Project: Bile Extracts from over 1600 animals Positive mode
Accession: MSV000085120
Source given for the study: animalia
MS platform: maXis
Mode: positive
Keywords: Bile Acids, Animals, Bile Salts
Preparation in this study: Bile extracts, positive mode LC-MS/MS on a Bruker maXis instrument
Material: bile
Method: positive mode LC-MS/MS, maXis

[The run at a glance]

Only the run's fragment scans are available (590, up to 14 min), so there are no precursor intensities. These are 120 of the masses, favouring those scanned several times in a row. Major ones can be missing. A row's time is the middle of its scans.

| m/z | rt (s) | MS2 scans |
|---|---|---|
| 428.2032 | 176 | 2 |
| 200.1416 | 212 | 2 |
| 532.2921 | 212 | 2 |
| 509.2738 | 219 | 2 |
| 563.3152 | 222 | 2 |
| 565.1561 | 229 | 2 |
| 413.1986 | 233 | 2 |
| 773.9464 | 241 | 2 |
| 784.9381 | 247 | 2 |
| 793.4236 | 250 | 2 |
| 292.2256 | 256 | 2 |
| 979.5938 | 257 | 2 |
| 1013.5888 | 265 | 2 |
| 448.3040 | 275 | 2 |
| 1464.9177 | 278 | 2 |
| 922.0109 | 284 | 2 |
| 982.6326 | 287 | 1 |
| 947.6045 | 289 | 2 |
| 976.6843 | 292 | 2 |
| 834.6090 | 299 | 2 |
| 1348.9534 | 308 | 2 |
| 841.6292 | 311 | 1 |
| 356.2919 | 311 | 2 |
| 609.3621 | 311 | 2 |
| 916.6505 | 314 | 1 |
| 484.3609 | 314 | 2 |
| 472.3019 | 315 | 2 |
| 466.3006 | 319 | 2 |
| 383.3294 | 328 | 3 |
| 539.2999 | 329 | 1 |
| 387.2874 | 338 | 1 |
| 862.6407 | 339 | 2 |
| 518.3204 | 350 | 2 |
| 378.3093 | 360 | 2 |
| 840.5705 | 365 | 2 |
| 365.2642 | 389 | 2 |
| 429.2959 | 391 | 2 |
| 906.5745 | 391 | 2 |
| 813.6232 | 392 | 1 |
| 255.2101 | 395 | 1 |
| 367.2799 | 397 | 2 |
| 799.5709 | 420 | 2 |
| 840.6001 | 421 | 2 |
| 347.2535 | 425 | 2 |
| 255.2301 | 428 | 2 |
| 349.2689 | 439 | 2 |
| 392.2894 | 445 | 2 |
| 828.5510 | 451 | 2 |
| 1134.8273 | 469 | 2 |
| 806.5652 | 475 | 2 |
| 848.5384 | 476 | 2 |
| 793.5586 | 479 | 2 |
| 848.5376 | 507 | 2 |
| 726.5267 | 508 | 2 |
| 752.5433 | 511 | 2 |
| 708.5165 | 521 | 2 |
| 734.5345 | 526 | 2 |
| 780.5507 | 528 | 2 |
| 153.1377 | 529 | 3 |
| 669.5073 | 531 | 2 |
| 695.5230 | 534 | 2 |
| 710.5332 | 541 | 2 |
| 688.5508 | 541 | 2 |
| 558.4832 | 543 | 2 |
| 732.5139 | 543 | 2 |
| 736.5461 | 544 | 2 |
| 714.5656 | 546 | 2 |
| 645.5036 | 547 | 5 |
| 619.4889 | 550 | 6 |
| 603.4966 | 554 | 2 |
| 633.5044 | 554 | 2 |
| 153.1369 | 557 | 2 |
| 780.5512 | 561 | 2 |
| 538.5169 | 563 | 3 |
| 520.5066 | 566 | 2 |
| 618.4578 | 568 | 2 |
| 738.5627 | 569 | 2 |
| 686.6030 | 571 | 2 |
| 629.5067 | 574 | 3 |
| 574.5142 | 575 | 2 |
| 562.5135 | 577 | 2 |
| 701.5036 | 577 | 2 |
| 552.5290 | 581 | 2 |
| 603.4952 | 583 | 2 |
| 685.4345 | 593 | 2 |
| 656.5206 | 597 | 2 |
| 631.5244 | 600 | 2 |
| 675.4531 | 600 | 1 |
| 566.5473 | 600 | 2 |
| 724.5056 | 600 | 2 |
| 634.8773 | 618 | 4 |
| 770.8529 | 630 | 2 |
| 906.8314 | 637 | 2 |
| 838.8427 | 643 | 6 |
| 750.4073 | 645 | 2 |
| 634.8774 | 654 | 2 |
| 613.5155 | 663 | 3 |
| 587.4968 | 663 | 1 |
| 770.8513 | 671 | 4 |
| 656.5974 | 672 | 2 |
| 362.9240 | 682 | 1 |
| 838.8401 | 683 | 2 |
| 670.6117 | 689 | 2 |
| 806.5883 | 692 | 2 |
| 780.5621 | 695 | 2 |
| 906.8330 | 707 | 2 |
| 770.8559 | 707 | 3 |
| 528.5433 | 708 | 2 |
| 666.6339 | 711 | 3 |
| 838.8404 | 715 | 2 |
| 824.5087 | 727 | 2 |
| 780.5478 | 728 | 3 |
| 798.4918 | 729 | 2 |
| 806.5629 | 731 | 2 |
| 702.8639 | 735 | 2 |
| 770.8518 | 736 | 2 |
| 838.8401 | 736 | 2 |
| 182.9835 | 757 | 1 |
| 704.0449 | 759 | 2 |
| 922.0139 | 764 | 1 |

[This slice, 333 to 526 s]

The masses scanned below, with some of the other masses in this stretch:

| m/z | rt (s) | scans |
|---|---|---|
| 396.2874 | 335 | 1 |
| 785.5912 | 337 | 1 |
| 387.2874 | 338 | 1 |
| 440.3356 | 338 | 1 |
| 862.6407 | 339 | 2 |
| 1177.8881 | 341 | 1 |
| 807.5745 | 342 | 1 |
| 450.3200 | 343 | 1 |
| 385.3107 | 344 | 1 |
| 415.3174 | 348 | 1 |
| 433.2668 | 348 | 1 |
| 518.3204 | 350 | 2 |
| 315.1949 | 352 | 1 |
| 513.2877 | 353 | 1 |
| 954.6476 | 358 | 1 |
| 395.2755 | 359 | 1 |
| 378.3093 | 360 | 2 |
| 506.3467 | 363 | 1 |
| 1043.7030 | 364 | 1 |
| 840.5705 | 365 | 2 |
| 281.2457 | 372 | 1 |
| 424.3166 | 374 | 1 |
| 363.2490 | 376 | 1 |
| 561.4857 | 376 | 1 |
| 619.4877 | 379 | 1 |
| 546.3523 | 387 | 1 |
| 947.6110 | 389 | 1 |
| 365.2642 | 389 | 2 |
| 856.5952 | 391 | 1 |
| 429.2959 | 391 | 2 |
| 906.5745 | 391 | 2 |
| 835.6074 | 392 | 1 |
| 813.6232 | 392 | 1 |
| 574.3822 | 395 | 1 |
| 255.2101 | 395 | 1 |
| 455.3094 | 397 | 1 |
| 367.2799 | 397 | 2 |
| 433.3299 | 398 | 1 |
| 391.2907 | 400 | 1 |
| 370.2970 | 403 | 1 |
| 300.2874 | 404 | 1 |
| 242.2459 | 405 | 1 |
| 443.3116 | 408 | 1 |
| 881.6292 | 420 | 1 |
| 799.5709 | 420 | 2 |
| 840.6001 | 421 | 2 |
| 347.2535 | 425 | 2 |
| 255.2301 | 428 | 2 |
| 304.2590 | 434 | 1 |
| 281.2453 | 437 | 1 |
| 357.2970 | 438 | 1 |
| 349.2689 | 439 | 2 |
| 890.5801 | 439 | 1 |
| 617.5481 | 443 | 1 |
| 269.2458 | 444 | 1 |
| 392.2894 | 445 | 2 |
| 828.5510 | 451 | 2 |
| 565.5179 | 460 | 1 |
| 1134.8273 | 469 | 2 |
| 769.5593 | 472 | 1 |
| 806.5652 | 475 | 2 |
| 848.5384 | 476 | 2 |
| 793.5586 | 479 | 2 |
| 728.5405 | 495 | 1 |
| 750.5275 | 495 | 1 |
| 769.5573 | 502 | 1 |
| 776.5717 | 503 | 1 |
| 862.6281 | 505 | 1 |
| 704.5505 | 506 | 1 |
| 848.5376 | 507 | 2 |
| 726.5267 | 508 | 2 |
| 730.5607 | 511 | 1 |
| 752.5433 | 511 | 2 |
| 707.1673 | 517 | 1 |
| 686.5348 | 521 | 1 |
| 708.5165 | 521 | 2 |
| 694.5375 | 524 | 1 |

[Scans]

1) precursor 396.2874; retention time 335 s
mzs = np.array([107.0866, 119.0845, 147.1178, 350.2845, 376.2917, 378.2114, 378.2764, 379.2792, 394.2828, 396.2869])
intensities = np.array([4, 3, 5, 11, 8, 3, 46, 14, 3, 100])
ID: Tentative composition C26H38NO2+.
Annotated peaks:
m/z 378.2764 C26H36NO+
m/z 350.2845 C25H36N+
m/z 147.1178 C11H15+
m/z 119.0845 C9H11+
m/z 107.0866 C8H11+

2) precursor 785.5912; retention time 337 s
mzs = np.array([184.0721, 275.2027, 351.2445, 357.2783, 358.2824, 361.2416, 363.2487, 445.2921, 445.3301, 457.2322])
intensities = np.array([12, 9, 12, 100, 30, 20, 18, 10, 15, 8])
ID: Ion formula C48H81O8+; adduct and structure open.
Annotated peaks:
m/z 445.3301 C28H45O4+
m/z 445.2921 C27H41O5+
m/z 363.2487 C22H35O4+
m/z 357.2783 C24H37O2+

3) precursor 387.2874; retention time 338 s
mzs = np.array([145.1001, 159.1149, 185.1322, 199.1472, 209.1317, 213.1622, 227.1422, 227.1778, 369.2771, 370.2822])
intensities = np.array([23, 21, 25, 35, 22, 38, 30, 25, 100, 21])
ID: Ion formula C25H39O3+; adduct and structure open.
Annotated peaks:
m/z 369.2771 C25H37O2+
m/z 227.1778 C17H23+
m/z 227.1422 C16H19O+
m/z 213.1622 C16H21+
m/z 209.1317 C16H17+
m/z 199.1472 C15H19+
m/z 185.1322 C14H17+
m/z 159.1149 C12H15+
m/z 145.1001 C11H13+

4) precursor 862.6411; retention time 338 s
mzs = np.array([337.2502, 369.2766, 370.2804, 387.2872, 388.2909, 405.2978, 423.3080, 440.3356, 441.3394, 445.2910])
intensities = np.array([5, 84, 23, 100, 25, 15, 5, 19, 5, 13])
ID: Tentative composition C50H88NO10+. Another ion of the same compound would help confirm this.
Annotated peaks:
m/z 440.3356 C25H46NO5+
m/z 423.3080 C25H43O5+
m/z 405.2978 C25H41O4+
m/z 387.2872 C25H39O3+
m/z 369.2766 C25H37O2+
m/z 337.2502 C24H33O+

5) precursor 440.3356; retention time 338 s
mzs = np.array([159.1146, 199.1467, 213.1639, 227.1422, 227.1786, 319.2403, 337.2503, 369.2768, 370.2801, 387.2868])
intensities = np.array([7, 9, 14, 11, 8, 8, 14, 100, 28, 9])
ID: Formula C25H42O5, ion [M+NH4]+. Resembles Cholic Acid, Methyl Ester (COC(=O)CCC(C)C1CCC2C3C(O)CC4CC(O)CCC4(C)C3CC(O)C12C) but not peak for peak; possibly an isomer. Class: Lipids and lipid-like molecules / Steroids and steroid derivatives.
Annotated peaks:
m/z 387.2868 C25H39O3+
m/z 369.2768 C25H37O2+
m/z 337.2503 C24H33O+
m/z 213.1639 C16H21+
m/z 199.1467 C15H19+
m/z 159.1146 C12H15+

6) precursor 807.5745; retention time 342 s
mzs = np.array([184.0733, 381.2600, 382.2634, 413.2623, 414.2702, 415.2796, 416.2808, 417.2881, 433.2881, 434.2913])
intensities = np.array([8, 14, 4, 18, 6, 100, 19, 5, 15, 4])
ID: Ion formula C48H80NaO8+; adduct and structure open. Class: Steroids and steroid derivatives.

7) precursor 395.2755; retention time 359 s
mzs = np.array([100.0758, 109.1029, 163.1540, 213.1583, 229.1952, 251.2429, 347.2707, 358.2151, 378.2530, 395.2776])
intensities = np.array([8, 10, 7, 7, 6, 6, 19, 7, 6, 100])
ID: Neutral losses: CH4S to 347.2707. Low-mass fragments fit 163.1540 C6H19N4O+. No formula scored well. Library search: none.

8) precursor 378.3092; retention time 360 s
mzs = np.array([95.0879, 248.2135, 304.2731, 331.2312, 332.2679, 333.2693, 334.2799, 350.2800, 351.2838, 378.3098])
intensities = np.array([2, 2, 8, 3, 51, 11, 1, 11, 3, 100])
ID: Neutral losses: C2H4 to 350.2800, C2H6O to 332.2679. Tentative formulas, best first: C22H40N3O2+, score 0.23. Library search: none.

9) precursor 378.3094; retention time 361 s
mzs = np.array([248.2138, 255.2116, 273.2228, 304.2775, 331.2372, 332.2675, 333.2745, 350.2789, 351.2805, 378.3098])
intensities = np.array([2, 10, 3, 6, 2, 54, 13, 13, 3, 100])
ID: Neutral losses: C2H4 to 350.2789, C2H6O to 332.2675. Tentative formulas, best first: C22H40N3O2+, score 0.24. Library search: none.

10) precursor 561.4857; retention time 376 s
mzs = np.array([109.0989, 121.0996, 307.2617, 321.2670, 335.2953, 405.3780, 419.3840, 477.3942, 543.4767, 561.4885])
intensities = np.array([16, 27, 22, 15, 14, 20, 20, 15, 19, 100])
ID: Tentative composition C36H65O4+. A better scan would help confirm this.

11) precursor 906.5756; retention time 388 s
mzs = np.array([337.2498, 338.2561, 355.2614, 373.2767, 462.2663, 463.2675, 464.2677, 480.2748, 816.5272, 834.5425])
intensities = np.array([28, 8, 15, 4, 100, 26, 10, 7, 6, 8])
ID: Tentatively CC(CCC(=O)OC1CCC2(C)C(C1)CC(O)C1C2CC(O)C2(C)C(C(C)CCC(=O)NCCS(=O)(=O)O)CCC12)C1CCC2C3C(O)CC4CC(O)CCC4(C)C3CC(O)C12C (C50H83NO11S, [M+H]+). Class: Steroids and steroid derivatives.
Annotated peaks:
m/z 464.2677 C22H42NO7S+
m/z 373.2767 C21H41O3S+
m/z 337.2498 C24H33O+
Candidates for C50H83NO11S [M+H]+, with the chance of each:
CC(CCC(=O)OC1CCC2(C)C(C1)CC(O)C1C2CC(O)C2(C)C(C(C)CCC(=O)NCCS(=O)(=O)O)CCC12)C1CCC2C3C(O)CC4CC(O)CCC4(C)C3CC(O)C12C, p=0.67
CC(CCC(=O)NCCS(=O)(=O)OC1CCC2(C)C(C1)CC(O)C1C2CC(O)C2(C)C(C(C)CCC(=O)O)CCC12)C1CCC2C3C(O)CC4CC(O)CCC4(C)C3CC(O)C12C, p=0.12
not listed, p=0.21

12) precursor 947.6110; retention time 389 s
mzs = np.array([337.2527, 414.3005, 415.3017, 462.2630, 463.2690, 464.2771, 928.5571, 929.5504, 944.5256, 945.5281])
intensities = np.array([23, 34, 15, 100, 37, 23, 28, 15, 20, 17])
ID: Tentative composition C52H87N2O11S+. Another ion of the same compound would help confirm this.

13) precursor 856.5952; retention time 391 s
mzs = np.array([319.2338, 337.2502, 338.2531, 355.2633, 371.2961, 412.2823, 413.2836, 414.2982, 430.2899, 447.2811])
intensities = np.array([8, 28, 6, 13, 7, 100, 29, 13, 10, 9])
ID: [M+H]+ of C50H81NO10; a weak lead is CC(CCC(=O)OC1CCC2(C)C(C1)CC(O)C1C2CC(O)C2(C)C(C(C)CCC(=O)NCC(=O)O)CCC12)C1CCC2C3C(O)CC4CC(O)CCC4(C)C3CC(O)C12C or something close to it. Class: Steroids and steroid derivatives.
Annotated peaks:
m/z 414.2982 C26H40NO3+
m/z 412.2823 C26H38NO3+
m/z 371.2961 C25H39O2+
m/z 355.2633 C24H35O2+
m/z 337.2502 C24H33O+
Candidates for C50H81NO10 [M+H]+, with the chance of each:
CC(CCC(=O)OC1CCC2(C)C(C1)CC(O)C1C2CC(O)C2(C)C(C(C)CCC(=O)NCC(=O)O)CCC12)C1CCC2C3C(O)CC4CC(O)CCC4(C)C3CC(O)C12C, p=0.40
CC(CCC(=O)NCC(=O)OC1CCC2(C)C(C1)CC(O)C1C2CC(O)C2(C)C(C(C)CCC(=O)O)CCC12)C1CCC2C3C(O)CC4CC(O)CCC4(C)C3CC(O)C12C, p=0.30
not listed, p=0.30

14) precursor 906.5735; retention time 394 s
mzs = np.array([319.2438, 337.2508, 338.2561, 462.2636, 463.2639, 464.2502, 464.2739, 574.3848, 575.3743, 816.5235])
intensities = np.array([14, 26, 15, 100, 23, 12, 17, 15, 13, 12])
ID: Tentative composition C50H84NO11S+.
Annotated peaks:
m/z 574.3848 C34H56NO4S+
m/z 464.2739 C29H38NO4+
Candidates for C50H83NO11S [M+H]+, with the chance of each:
CC(CCC(=O)OC1CCC2(C)C(C1)CC(O)C1C2CC(O)C2(C)C(C(C)CCC(=O)NCCS(=O)(=O)O)CCC12)C1CCC2C3C(O)CC4CC(O)CCC4(C)C3CC(O)C12C, p=0.40
CC(CCC(=O)NCCS(=O)(=O)OC1CCC2(C)C(C1)CC(O)C1C2CC(O)C2(C)C(C(C)CCC(=O)O)CCC12)C1CCC2C3C(O)CC4CC(O)CCC4(C)C3CC(O)C12C, p=0.07
not listed, p=0.53

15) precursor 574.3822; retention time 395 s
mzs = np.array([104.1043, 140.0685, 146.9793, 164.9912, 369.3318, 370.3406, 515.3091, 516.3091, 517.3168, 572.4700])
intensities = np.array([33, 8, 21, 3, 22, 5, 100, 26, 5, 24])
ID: Likely formula C28H58NO7P ([M+Na]+, ion C28H58NNaO7P+). Class: Glycerophospholipids.
Annotated peaks:
m/z 516.3091 C24H48NNaO7P+
m/z 515.3091 C25H49NaO7P+
m/z 369.3318 C23H45O3+

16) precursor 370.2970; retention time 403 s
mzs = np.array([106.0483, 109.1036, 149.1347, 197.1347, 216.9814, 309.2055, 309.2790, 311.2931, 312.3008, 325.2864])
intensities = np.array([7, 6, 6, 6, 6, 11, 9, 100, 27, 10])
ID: Low-mass fragments fit 106.0483 C3H8NO3+. Tentative formulas, best first: C21H40NO4+, score 0.22. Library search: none.

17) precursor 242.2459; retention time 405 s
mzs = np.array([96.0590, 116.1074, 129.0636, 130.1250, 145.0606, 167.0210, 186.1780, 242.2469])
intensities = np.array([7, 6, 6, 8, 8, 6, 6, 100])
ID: Tentative composition C15H32NO+. A better scan would help confirm this.

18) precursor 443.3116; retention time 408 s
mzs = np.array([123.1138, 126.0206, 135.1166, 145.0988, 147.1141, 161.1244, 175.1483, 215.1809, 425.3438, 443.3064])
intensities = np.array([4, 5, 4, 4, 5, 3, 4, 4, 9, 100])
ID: Low-mass fragments fit 135.1166 C10H15+. No formula scored well. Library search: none.

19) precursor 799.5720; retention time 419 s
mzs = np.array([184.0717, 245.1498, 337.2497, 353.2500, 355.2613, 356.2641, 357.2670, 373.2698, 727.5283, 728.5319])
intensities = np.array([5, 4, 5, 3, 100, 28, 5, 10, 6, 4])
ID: [M+H]+ of C48H78O9; a weak lead is CC(CCC(=O)OC1CCC2(C)C(C1)CC(O)C1C2CC(O)C2(C)C(C(C)CCC(=O)O)CCC12)C1CCC2C3C(O)CC4CC(O)CCC4(C)C3CC(O)C12C or something close to it.
Annotated peaks:
m/z 727.5283 C48H71O5+
m/z 373.2698 C24H37O3+
m/z 355.2613 C24H35O2+
m/z 337.2497 C24H33O+
Candidates for C48H78O9 [M+H]+, with the chance of each:
CC(CCC(=O)OC1CCC2(C)C(C1)CC(O)C1C2CC(O)C2(C)C(C(C)CCC(=O)O)CCC12)C1CCC2C3C(O)CC4CC(O)CCC4(C)C3CC(O)C12C, p=0.29
CC(CCC(=O)OC(=O)CCC(C)C1CCC2C3C(O)CC4CC(O)CCC4(C)C3CC(O)C12C)C1CCC2C3C(O)CC4CC(O)CCC4(C)C3CC(O)C12C, p=0.29
not listed, p=0.42

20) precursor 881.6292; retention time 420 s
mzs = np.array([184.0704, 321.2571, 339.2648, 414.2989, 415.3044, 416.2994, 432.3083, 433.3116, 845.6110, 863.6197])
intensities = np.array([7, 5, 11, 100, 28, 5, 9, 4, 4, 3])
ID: Likely formula C52H84N2O9 ([M+H]+, ion C52H85N2O9+). Class: Steroids and steroid derivatives.
Annotated peaks:
m/z 432.3083 C26H42NO4+
m/z 416.2994 C22H42NO6+
m/z 414.2989 C26H40NO3+
m/z 321.2571 C24H33+
Candidates for C52H84N2O9 [M+H]+, with the chance of each:
CC(CCC(=O)NCC(=O)OC1CCC2(C)C(C1)CC(O)C1C2CCC2(C)C(C(C)CCC(=O)NCC(=O)O)CCC12)C1CCC2C3C(O)CC4CC(O)CCC4(C)C3CCC12C, p=0.60
CC(CCC(=O)NCC(=O)O)C1CCC2C3C(O)CC4CC(OC(=O)CNC(=O)CCC(C)C5CCC6C7CCC8CC(O)CCC8(C)C7CC(O)C56C)CCC4(C)C3CCC12C, p=0.10
CC(CCC(=O)NCC(=O)OC1CCC2(C)C(CCC3C2CC(O)C2(C)C(C(C)CCC(=O)NCC(=O)O)CCC32)C1)C1CCC2C3CCC4CC(O)CCC4(C)C3CC(O)C12C, p=0.03
not listed, p=0.27

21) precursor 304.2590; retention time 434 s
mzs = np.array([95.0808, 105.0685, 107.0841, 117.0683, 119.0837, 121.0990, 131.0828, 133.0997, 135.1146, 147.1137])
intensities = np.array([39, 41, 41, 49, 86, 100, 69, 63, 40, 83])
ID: Tentative composition C18H35NNaO+. Another ion of the same compound would help confirm this.

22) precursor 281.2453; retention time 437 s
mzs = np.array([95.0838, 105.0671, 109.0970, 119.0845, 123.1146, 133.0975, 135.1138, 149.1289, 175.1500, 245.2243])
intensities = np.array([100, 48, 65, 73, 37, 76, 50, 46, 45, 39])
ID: Ion formula C18H33O2+; adduct and structure open. A better scan would help confirm this. Much of the strong signal is not assigned to this ion.

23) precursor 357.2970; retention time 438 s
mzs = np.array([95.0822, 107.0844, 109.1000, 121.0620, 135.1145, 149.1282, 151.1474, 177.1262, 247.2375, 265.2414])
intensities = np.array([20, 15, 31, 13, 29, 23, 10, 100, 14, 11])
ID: Tentative composition C21H41O4+.
Annotated peaks:
m/z 177.1262 C12H17O+
m/z 151.1474 C11H19+
m/z 135.1145 C10H15+
m/z 109.1000 C8H13+
m/z 107.0844 C8H11+

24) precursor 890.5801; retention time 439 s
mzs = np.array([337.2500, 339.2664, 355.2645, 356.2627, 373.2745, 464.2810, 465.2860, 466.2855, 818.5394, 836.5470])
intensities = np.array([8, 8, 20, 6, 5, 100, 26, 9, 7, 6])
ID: Likely formula C50H83NO10S ([M+H]+, ion C50H84NO10S+). Class: Steroids and steroid derivatives.
Annotated peaks:
m/z 836.5470 C50H78NO7S+
m/z 818.5394 C50H76NO6S+
m/z 356.2627 C20H38NO2S+
m/z 337.2500 C24H33O+
Candidates for C50H83NO10S [M+H]+, with the chance of each:
CC(CCC(=O)NCCS(=O)(=O)O)C1CCC2C3C(O)CC4CC(OC(=O)CCC(C)C5CCC6C7C(O)CC8CC(O)CCC8(C)C7CC(O)C56C)CCC4(C)C3CCC12C, p=0.22
CC(CCC(=O)NCCS(=O)(=O)O)C1CCC2C3CCC4CC(OC(=O)CCC(C)C5CCC6C7C(O)CC8CC(O)CCC8(C)C7CC(O)C56C)CCC4(C)C3CC(O)C12C (in silico), p=0.04
not listed, p=0.74

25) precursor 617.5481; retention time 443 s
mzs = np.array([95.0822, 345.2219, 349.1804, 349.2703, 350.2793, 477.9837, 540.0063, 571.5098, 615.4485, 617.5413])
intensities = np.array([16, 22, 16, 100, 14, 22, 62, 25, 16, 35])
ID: Neutral losses: C2H6O to 571.5098. No formula scored well. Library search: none.

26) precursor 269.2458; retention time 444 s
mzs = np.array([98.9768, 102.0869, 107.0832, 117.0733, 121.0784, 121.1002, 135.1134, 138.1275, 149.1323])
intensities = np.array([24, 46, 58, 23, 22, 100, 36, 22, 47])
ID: Tentative composition C17H33O2+. Much of the strong signal is not assigned to this ion.

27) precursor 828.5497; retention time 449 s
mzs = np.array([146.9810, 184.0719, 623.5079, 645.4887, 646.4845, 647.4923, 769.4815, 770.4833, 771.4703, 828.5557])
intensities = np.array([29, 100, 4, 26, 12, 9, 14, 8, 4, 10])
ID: Tentative composition C46H80NNaO8P+. Class: Glycerophospholipids.
Annotated peaks:
m/z 828.5557 C46H80NNaO8P+ (precursor)
m/z 769.4815 C43H71NaO8P+
m/z 146.9810 C2H5NaO4P+

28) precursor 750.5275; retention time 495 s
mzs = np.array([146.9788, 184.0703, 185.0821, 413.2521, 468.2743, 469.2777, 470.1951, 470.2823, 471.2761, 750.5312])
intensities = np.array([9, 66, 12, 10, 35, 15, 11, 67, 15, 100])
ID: Tentative composition C39H77NO10P+. A better scan would help confirm this.
Annotated peaks:
m/z 750.5312 C39H77NO10P+ (precursor)
m/z 470.2823 C21H45NO8P+
m/z 413.2521 C22H37O7+
m/z 184.0703 C5H15NO4P+

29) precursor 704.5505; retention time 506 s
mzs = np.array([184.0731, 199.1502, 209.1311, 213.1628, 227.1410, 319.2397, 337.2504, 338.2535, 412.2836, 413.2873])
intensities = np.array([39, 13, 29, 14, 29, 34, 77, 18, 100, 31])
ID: Tentative formulas, best first: C42H74NO7+, score 0.12. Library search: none.

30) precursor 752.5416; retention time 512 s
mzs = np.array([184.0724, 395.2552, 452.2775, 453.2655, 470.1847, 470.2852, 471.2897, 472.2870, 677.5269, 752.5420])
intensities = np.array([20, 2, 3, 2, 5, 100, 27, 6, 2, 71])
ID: Likely formula C44H75NO7 ([M+Na]+, ion C44H75NNaO7+).
Candidates for C44H75NO7 [M+Na]+, with the chance of each:
CCCCCCCCC=CCCCCCCCC(=O)OC1CCC2(C)C(C1)CC(O)C1C2CC(O)C2(C)C(C(C)CCC(=O)NCC(=O)O)CCC12 (in silico), p=0.14
CCCCCCCCC=CCCCCCCCC(=O)OC1CC2CC(O)CCC2(C)C2CC(O)C3(C)C(C(C)CCC(=O)NCC(=O)O)CCC3C12 (in silico), p=0.05
not listed, p=0.81

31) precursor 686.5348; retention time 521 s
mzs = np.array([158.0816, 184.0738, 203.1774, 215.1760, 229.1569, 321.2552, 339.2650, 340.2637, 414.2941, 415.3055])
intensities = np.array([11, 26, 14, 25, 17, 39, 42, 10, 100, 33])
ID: Likely formula C42H71NO6 ([M+H]+, ion C42H72NO6+).
Annotated peaks:
m/z 415.3055 C23H43O6+
m/z 340.2637 C23H34NO+
m/z 339.2650 C24H35O+
m/z 321.2552 C24H33+
m/z 229.1569 C16H21O+
m/z 215.1760 C16H23+
m/z 203.1774 C15H23+
m/z 158.0816 C7H12NO3+
Candidates for C42H71NO6 [M+H]+, with the chance of each:
CCCCCCC=CCCCCCCCC(=O)OC1CCC2(C)C(CCC3C2CC(O)C2(C)C(C(C)CCC(=O)NCC(=O)O)CCC32)C1, p=0.48
CCCCCCC=CCCCCCCCC(=O)OC1CCC2(C)C(C1)CC(O)C1C2CCC2(C)C(C(C)CCC(=O)NCC(=O)O)CCC12 (in silico), p=0.04
not listed, p=0.48

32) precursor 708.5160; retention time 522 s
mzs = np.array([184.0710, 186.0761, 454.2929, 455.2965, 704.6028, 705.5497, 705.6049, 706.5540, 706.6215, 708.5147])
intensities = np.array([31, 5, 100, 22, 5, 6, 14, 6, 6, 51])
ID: Comes out with scan 31, and the two masses fit one molecule, C42H71NO6, as [M+H]+ there and [M+Na]+ here. Going by this scan only: Tentative formulas, best first: C37H75NO9P+, score 0.16. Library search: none.

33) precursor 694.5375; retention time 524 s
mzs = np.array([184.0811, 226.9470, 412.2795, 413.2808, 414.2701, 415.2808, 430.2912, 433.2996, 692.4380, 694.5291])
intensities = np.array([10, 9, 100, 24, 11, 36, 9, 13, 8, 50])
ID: Tentative composition C44H72NO5+. Another ion of the same compound would help confirm this.
Annotated peaks:
m/z 694.5291 C44H72NO5+ (precursor)
m/z 430.2912 C26H40NO4+
m/z 415.2808 C26H39O4+
m/z 412.2795 C26H38NO3+

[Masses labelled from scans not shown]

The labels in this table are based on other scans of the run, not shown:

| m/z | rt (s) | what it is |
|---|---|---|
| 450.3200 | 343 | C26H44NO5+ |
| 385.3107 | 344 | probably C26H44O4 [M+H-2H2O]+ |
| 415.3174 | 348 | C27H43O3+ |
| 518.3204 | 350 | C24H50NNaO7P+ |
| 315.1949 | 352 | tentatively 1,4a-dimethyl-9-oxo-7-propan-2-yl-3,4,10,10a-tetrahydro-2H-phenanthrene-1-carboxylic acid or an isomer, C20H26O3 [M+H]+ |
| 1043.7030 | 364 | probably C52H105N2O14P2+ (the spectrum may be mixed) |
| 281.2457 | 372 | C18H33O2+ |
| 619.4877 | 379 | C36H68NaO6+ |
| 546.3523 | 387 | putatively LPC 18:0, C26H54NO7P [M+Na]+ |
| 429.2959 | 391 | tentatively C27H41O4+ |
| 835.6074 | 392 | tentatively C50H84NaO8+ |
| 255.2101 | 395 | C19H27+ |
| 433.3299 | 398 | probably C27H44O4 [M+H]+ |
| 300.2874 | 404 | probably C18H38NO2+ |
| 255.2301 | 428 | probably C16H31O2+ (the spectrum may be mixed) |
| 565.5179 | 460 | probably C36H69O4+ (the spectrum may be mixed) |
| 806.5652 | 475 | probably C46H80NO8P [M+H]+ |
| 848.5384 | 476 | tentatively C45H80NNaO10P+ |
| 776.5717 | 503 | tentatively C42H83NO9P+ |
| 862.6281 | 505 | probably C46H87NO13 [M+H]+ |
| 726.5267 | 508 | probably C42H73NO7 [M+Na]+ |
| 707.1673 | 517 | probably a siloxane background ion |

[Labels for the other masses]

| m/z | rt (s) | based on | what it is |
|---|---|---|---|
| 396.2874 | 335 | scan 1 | tentatively C26H38NO2+ |
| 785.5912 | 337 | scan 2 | C48H81O8+ |
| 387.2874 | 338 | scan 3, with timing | probably [M+H-2H2O]+ of the molecule that gives 440.3356 (tentatively Cholic Acid, Methyl Ester or an isomer) |
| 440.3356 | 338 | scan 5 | tentatively Cholic Acid, Methyl Ester or an isomer, C25H42O5 [M+NH4]+ |
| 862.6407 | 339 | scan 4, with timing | probably [2M+NH4]+ of the molecule that gives 440.3356 (tentatively Cholic Acid, Methyl Ester or an isomer) |
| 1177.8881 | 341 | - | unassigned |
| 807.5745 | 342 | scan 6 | C48H80NaO8+ |
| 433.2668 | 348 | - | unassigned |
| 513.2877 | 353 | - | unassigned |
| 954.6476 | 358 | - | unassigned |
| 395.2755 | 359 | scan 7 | unassigned |
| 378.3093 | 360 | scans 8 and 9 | unassigned |
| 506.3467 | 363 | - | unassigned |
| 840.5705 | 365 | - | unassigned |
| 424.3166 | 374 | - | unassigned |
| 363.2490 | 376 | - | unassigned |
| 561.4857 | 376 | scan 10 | tentatively C36H65O4+ |
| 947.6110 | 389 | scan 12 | tentatively C52H87N2O11S+ |
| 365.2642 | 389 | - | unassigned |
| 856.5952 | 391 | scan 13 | tentatively CC(CCC(=O)OC1CCC2(C)C(C1)CC(O)C1C2CC(O)C2(C)C(C(C)CCC(=O)NCC(=O)O)CCC12)C1CCC2C3C(O)CC4CC(O)CCC4(C)C3CC(O)C12C or an isomer, C50H81NO10 [M+H]+ |
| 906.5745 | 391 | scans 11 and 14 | tentatively CC(CCC(=O)OC1CCC2(C)C(C1)CC(O)C1C2CC(O)C2(C)C(C(C)CCC(=O)NCCS(=O)(=O)O)CCC12)C1CCC2C3C(O)CC4CC(O)CCC4(C)C3CC(O)C12C, C50H83NO11S [M+H]+ |
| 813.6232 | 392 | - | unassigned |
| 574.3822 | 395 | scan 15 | probably C28H58NO7P [M+Na]+ |
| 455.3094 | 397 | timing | probably [M+Na]+ of the molecule that gives 433.3299 (C27H44O4) |
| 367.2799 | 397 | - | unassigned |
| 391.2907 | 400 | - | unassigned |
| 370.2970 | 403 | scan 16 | unassigned |
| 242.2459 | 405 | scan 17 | tentatively C15H32NO+ |
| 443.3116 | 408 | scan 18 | unassigned |
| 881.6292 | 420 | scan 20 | probably C52H84N2O9 [M+H]+ |
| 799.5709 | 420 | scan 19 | tentatively CC(CCC(=O)OC1CCC2(C)C(C1)CC(O)C1C2CC(O)C2(C)C(C(C)CCC(=O)O)CCC12)C1CCC2C3C(O)CC4CC(O)CCC4(C)C3CC(O)C12C or an isomer, C48H78O9 [M+H]+ |
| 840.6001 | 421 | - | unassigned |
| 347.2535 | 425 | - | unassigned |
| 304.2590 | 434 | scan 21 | tentatively C18H35NNaO+ |
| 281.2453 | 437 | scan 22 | probably C18H33O2+ (the spectrum may be mixed) |
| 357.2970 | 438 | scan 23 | tentatively C21H41O4+ |
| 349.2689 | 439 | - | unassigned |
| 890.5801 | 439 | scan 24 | probably C50H83NO10S [M+H]+ |
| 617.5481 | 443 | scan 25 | unassigned |
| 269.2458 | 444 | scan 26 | tentatively C17H33O2+ (the spectrum may be mixed) |
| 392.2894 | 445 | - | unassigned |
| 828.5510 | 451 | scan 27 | tentatively C46H80NNaO8P+ |
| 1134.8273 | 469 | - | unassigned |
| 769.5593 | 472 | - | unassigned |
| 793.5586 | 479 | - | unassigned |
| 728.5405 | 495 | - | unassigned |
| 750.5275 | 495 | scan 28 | tentatively C39H77NO10P+ |
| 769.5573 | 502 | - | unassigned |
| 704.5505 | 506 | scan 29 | unassigned |
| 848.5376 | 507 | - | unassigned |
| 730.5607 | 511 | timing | probably [M+H]+ of the molecule that gives 752.5433 (C44H75NO7) |
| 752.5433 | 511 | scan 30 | probably C44H75NO7 [M+Na]+ |
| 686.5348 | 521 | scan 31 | probably C42H71NO6 [M+H]+ |
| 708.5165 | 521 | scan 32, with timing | probably [M+Na]+ of the molecule that gives 686.5348 (C42H71NO6) |
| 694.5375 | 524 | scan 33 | tentatively C44H72NO5+ |

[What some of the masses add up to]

- At 338 s, 3 masses probably come from one molecule, tentatively Cholic Acid, Methyl Ester or an isomer (C25H42O5): 440.3356 [M+NH4]+, 387.2874 [M+H-2H2O]+ and 862.6407 [2M+NH4]+.
- At 398 s, 2 masses probably come from one molecule, C27H44O4: 433.3299 [M+H]+ and 455.3094 [M+Na]+.
- At 511 s, 2 masses probably come from one molecule, C44H75NO7: 752.5433 [M+Na]+ and 730.5607 [M+H]+.
- At 521 s, 2 masses probably come from one molecule, C42H71NO6: 686.5348 [M+H]+ and 708.5165 [M+Na]+.